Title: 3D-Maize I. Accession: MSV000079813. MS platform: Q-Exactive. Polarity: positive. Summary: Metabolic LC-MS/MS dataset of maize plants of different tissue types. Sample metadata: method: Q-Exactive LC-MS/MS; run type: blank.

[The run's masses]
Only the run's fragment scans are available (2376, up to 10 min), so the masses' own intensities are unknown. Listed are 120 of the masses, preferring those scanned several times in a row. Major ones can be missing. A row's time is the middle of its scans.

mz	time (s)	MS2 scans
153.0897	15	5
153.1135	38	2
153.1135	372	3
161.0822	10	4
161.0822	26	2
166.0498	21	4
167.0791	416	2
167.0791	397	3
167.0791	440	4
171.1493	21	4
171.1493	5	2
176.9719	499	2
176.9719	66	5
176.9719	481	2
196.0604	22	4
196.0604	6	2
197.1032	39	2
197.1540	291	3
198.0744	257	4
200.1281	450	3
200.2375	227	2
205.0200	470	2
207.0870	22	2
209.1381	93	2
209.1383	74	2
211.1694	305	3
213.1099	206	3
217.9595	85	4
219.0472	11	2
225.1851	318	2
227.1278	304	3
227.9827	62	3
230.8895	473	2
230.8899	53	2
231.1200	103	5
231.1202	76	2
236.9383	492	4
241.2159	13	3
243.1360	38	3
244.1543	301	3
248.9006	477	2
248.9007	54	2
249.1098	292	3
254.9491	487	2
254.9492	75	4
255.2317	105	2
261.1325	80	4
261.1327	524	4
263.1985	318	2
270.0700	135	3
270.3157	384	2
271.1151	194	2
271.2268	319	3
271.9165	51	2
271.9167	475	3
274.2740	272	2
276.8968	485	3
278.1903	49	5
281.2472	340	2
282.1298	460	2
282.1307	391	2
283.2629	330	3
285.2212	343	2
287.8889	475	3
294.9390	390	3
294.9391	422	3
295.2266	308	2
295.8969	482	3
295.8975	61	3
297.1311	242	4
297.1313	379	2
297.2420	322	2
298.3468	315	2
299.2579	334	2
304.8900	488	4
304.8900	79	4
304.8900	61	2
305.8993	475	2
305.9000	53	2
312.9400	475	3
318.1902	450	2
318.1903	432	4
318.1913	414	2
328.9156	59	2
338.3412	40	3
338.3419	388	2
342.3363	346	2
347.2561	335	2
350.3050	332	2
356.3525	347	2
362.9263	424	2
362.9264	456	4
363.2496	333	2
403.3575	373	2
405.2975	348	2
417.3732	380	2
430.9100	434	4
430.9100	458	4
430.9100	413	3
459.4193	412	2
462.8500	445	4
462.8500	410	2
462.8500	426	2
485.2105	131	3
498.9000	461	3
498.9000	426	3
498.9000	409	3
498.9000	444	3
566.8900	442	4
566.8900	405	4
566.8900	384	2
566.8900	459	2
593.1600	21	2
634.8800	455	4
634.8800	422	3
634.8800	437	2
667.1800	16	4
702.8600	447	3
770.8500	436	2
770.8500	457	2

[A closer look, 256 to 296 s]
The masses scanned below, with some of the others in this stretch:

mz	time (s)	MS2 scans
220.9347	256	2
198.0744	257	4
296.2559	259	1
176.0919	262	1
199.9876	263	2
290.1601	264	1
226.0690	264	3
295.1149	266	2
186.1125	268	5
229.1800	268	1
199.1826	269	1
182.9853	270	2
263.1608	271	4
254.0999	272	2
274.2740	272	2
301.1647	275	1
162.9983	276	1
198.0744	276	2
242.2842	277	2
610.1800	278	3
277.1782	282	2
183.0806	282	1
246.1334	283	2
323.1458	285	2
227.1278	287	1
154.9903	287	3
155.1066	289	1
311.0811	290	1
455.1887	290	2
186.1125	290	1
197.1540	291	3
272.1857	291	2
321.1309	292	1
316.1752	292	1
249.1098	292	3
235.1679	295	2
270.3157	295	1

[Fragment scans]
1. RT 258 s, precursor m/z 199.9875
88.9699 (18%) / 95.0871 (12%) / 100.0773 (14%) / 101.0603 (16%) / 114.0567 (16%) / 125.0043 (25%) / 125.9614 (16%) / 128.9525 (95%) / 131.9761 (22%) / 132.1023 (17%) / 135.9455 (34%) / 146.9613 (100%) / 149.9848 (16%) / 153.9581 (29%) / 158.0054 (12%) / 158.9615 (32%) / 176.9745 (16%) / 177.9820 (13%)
Reads as inorganic or metal-containing ion.

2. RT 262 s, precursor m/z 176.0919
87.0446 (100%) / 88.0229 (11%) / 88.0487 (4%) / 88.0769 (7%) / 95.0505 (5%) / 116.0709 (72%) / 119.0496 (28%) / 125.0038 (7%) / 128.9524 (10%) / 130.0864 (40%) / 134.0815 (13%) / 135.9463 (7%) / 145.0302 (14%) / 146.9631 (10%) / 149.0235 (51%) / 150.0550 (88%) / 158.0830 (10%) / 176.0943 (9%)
Likely formula C7H13NO4 ([M+H]+, ion C7H14NO4+). Likely class: Carboxylic acids and derivatives.
Assigned peaks:
  87.0446 C4H7O2+ loss of C3H7NO2
  88.0769 C4H10NO+ loss of C3H4O3
  95.0505 C6H7O+
  116.0709 C5H10NO2+ loss of C2H4O2
  130.0864 C6H12NO2+ loss of CH2O2
  134.0815 C5H12NO3+ loss of C2H2O
  176.0943 C7H14NO4+ precursor

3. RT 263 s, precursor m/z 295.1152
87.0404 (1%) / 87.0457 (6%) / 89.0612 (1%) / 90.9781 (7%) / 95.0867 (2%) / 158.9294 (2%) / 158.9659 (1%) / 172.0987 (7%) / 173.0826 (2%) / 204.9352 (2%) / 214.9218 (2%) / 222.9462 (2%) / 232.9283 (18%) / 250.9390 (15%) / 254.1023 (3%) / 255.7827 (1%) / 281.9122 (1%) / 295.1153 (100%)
Ion formula probably C13H20NaO6+. Another ion of the same compound would help confirm this.

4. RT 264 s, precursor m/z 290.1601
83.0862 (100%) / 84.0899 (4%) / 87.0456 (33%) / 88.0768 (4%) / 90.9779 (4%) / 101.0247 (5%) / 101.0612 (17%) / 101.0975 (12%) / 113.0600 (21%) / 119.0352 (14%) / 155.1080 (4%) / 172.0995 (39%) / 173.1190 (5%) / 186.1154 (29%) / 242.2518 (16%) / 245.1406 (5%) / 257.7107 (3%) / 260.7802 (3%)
Ion formula probably C13H24NO6+. This spectrum alone may not be enough to confirm it.
Assigned peaks:
  83.0862 C6H11+
  101.0247 C4H5O3+
  101.0975 C6H13O+
  113.0600 C6H9O2+
  119.0352 C4H7O4+
  173.1190 C9H17O3+
  245.1406 C12H21O5+ loss of CH3NO

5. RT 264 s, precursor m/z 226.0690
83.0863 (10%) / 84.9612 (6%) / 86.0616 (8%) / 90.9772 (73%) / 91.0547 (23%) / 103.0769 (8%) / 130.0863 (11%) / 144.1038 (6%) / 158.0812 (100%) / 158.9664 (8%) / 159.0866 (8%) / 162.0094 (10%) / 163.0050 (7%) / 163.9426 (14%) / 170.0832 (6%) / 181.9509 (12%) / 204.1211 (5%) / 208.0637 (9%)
Ion formula probably C10H12NO5+.
Assigned peaks:
  91.0547 C7H7+

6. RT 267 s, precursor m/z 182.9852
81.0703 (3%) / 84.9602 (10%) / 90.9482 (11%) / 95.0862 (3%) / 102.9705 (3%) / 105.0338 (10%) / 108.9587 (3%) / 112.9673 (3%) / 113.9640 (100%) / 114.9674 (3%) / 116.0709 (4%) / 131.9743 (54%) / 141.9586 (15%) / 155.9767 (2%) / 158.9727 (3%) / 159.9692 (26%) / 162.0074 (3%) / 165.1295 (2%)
Reads as inorganic or metal-containing ion.

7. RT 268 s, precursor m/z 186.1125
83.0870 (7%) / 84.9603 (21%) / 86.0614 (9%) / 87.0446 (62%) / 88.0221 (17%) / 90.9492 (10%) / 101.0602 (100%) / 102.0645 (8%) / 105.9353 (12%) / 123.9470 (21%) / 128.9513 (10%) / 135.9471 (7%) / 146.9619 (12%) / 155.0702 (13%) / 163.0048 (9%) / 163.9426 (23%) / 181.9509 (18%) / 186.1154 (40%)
Ion formula probably C9H16NO3+.
Assigned peaks:
  86.0614 C4H8NO+
  87.0446 C4H7O2+ loss of C5H9NO
  101.0602 C5H9O2+ loss of C4H7NO
  155.0702 C8H11O3+ loss of CH5N
  186.1154 C9H16NO3+ precursor

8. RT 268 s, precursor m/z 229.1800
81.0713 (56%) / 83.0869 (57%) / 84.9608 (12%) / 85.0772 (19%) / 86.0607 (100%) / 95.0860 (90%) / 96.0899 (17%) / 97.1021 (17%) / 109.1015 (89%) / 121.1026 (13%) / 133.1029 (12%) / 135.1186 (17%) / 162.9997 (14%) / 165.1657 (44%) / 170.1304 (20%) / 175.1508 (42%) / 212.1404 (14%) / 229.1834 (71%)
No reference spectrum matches. No formula scored well. Mass differences fit CH2O2 + H2O to 165.1657. By mass alone: 109.1015 C8H13+, 97.1021 C7H13+, 95.0860 C7H11+.

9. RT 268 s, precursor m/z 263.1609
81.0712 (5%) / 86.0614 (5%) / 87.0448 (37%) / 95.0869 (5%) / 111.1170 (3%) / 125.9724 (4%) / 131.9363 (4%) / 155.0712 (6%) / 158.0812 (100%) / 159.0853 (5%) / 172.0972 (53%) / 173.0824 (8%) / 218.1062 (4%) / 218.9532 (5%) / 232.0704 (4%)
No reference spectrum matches. Formula candidates: C11H23N2O5+ 0.21. By mass alone: 155.0712 C8H11O3+, 87.0448 C4H7O2+.

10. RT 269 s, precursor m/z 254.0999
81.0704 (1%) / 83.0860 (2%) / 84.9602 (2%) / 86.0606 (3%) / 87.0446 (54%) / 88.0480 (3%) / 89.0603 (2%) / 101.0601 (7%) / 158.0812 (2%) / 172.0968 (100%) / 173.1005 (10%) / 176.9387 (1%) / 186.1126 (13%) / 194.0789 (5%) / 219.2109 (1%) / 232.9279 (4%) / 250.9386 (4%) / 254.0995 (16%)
Tentatively 2-[acetyl(2-acetyloxyethyl)amino]ethyl acetate, CC(=O)OCCN(CCOC(C)=O)C(C)=O (C10H17NO5, [M+Na]+). Likely class: Carboxylic acids and derivatives.
Possible structures for C10H17NO5 [M+Na]+ (probability):
  2-[acetyl(2-acetyloxyethyl)amino]ethyl acetate, CC(=O)OCCN(CCOC(C)=O)C(C)=O 64%
  none of these 36%
Assigned peaks:
  87.0446 C4H7O2+
  101.0601 C5H9O2+
  172.0968 C8H14NO3+ loss of C2H3NaO2
  186.1126 C9H16NO3+ loss of CHNaO2
  194.0789 C8H13NNaO3+ loss of C2H4O2
  254.0995 C10H17NNaO5+ precursor

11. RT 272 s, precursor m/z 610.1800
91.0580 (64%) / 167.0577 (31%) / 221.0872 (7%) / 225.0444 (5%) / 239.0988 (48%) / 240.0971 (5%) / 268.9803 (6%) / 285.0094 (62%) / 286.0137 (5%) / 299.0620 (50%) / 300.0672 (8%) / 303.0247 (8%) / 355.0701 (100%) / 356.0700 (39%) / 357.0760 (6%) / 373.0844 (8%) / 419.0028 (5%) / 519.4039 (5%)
Reads as siloxane background ion.

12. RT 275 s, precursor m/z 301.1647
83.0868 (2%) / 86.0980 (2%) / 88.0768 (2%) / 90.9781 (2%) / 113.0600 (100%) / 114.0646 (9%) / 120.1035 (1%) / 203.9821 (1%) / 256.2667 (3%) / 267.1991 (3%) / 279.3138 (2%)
Ion formula probably C15H25O6+.
Possible structures for C15H24O6 [M+H]+ (probability):
  C=C(C)C(=O)OCCOCCCOCCOC(=O)C(=C)C 13%
  2-[2-(2-prop-2-enoyloxypropoxy)propoxy]propyl prop-2-enoate, C=CC(=O)OCC(C)OCC(C)OCC(C)OC(=O)C=C 8%
  3-[3-(3-prop-2-enoyloxypropoxy)propoxy]propyl prop-2-enoate, C=CC(=O)OCCCOCCCOCCCOC(=O)C=C 3%
  none of these 76%
Assigned peaks:
  113.0600 C6H9O2+

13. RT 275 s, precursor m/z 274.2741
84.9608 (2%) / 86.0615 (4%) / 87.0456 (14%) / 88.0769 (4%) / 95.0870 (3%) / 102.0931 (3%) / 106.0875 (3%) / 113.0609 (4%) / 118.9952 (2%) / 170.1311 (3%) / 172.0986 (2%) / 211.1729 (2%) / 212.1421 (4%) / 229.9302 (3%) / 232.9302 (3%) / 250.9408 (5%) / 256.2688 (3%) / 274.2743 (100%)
Ion formula C16H36NO2+; adduct and structure open.

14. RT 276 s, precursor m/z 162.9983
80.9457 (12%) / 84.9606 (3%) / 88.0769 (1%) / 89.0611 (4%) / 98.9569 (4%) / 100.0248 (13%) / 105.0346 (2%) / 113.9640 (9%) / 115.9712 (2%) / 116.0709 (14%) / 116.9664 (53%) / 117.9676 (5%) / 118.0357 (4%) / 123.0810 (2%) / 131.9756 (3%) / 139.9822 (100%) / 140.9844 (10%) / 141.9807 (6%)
Reads as inorganic or metal-containing ion.

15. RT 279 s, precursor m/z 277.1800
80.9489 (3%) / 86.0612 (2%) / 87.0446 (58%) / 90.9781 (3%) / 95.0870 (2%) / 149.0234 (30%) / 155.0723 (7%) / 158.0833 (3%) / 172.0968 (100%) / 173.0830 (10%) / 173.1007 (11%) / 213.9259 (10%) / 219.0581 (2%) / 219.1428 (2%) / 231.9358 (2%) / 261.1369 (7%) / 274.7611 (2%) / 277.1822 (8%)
Ion formula probably C17H25O3+. A better scan would help confirm this. Some main peaks are unassigned, so the spectrum may be mixed.

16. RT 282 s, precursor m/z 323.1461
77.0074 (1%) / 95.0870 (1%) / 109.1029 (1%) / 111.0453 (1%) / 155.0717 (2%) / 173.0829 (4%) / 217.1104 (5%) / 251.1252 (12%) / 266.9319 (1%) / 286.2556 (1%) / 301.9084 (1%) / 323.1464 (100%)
Ion formula probably C15H24NaO6+. A better scan would help confirm this.

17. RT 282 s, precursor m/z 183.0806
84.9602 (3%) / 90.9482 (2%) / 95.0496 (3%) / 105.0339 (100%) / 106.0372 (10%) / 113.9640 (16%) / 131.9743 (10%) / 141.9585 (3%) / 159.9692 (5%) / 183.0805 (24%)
[M+H]+ of C13H10O: Benzophenone, O=C(c1ccccc1)c1ccccc1. Likely class: Benzene and substituted derivatives.
Possible structures for C13H10O [M+H]+ (probability):
  Benzophenone, O=C(c1ccccc1)c1ccccc1 95%
  none of these 5%
Assigned peaks:
  105.0339 C7H5O+ benzoyl
  183.0805 C13H11O+ precursor

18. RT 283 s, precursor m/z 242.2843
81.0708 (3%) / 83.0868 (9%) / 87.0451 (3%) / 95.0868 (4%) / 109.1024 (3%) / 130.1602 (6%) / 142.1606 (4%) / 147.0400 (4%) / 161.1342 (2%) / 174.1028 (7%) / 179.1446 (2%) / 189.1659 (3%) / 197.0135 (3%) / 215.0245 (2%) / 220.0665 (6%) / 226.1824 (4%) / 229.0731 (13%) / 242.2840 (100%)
Ion formula C16H36N+; adduct and structure open. A better scan would help confirm this.

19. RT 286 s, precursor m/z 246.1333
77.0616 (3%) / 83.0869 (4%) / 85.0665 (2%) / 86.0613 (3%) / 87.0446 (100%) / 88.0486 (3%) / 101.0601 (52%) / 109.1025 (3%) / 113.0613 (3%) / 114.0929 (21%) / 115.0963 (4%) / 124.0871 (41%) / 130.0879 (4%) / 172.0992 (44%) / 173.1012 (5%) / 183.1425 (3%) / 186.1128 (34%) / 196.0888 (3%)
Ion formula probably C11H20NO5+. Another ion of the same compound would help confirm this.
Assigned peaks:
  83.0869 C6H11+
  87.0446 C4H7O2+
  101.0601 C5H9O2+
  130.0879 C6H12NO2+
  186.1128 C9H16NO3+ loss of C2H4O2

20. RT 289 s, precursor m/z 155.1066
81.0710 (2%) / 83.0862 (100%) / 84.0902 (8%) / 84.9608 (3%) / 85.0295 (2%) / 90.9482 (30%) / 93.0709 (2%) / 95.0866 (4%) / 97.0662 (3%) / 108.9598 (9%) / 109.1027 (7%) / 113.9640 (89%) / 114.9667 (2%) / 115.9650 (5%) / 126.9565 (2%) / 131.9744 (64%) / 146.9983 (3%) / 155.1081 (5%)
Ion formula C9H15O2+; adduct and structure open. Some main peaks are unassigned, so the spectrum may be mixed.

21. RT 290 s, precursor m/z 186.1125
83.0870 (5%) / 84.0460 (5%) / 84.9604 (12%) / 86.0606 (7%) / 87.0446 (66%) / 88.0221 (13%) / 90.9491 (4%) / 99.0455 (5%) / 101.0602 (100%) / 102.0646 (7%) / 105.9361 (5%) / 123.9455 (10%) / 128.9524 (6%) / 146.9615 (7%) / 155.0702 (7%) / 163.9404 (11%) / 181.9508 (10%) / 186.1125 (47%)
Ion formula probably C9H16NO3+.
Assigned peaks:
  86.0606 C4H8NO+
  87.0446 C4H7O2+ loss of C5H9NO
  101.0602 C5H9O2+ loss of C4H7NO
  155.0702 C8H11O3+ loss of CH5N
  186.1125 C9H16NO3+ precursor

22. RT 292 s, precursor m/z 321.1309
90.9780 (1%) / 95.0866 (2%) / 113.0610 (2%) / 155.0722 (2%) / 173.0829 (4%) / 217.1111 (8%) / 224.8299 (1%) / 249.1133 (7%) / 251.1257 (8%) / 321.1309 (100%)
Ion formula probably C15H22NaO6+. A better scan would help confirm this.
Assigned peaks:
  95.0866 C7H11+
  113.0610 C6H9O2+
  249.1133 C14H17O4+
  251.1257 C12H20NaO4+ loss of C3H2O2
  321.1309 C15H22NaO6+ precursor

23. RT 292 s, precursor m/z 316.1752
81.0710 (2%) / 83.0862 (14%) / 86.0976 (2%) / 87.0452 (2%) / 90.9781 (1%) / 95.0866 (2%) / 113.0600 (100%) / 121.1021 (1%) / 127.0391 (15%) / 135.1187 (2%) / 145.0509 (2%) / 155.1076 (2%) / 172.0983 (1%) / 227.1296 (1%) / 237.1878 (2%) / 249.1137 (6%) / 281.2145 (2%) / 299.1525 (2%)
Ion formula C15H26NO6+; adduct and structure open.
Assigned peaks:
  83.0862 C6H11+
  113.0600 C6H9O2+
  127.0391 C6H7O3+
  249.1137 C14H17O4+

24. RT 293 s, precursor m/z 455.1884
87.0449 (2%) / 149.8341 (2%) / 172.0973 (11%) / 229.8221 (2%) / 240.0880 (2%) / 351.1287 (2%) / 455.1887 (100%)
Ion formula probably C20H32NaO10+. Another ion of the same compound would help confirm this.

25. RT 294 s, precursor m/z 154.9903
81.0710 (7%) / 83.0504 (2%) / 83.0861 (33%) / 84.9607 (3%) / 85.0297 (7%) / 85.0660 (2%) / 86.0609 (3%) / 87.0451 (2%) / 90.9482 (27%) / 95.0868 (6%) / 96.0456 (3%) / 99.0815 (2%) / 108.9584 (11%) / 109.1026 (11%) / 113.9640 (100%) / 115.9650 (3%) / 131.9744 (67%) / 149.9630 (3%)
Likely iron adduct ion: FeC4H7N2O+.

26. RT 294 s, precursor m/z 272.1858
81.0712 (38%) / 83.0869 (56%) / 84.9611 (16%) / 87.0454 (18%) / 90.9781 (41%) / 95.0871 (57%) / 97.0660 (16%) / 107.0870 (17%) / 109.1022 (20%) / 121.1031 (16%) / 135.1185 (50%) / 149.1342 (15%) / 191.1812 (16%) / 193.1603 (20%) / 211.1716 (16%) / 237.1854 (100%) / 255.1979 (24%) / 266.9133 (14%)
Ion formula probably C14H26NO4+. A better scan would help confirm this. Some main peaks are unassigned, so the spectrum may be mixed.

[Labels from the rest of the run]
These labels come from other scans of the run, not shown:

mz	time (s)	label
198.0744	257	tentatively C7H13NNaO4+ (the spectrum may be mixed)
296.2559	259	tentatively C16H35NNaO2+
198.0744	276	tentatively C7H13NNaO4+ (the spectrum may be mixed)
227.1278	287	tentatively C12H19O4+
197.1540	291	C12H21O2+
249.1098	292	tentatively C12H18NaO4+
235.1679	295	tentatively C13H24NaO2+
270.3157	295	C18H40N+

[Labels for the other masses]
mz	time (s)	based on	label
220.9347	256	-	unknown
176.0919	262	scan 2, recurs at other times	probably C7H13NO4 [M+H]+ (perhaps background, or a peak's tail)
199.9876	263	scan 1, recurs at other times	probably an inorganic or metal-containing ion (perhaps background, or a peak's tail)
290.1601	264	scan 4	tentatively C13H24NO6+
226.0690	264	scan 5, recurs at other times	tentatively C10H12NO5+ (perhaps background, or a peak's tail)
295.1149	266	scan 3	tentatively C13H20NaO6+
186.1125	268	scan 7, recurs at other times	tentatively C9H16NO3+ (perhaps background, or a peak's tail)
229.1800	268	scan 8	unknown
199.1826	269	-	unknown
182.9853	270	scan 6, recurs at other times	probably an inorganic or metal-containing ion (perhaps background, or a peak's tail)
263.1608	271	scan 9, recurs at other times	unknown (perhaps background, or a peak's tail)
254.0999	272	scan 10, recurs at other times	tentatively 2-[acetyl(2-acetyloxyethyl)amino]ethyl acetate, C10H17NO5 [M+Na]+, usually a lab contaminant (perhaps background, or a peak's tail)
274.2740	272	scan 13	probably C16H36NO2+
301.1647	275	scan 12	tentatively C15H25O6+
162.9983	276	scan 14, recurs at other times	probably an inorganic or metal-containing ion (perhaps background, or a peak's tail)
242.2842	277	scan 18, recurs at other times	probably C16H36N+ (perhaps background, or a peak's tail)
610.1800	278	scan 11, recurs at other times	probably a siloxane background ion (perhaps background, or a peak's tail)
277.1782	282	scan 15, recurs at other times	tentatively C17H25O3+ (the spectrum may be mixed) (perhaps background, or a peak's tail)
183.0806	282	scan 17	Benzophenone, C13H10O [M+H]+, usually a lab contaminant
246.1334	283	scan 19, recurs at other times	tentatively C11H20NO5+ (perhaps background, or a peak's tail)
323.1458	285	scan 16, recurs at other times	tentatively C15H24NaO6+ (perhaps background, or a peak's tail)
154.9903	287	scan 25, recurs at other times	probably an iron adduct ion (perhaps background, or a peak's tail)
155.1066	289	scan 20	probably C9H15O2+ (the spectrum may be mixed)
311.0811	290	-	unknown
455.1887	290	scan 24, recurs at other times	tentatively C20H32NaO10+ (perhaps background, or a peak's tail)
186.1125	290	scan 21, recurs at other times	tentatively C9H16NO3+ (perhaps background, or a peak's tail)
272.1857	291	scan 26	tentatively C14H26NO4+ (the spectrum may be mixed)
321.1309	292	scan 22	tentatively C15H22NaO6+
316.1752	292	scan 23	C15H26NO6+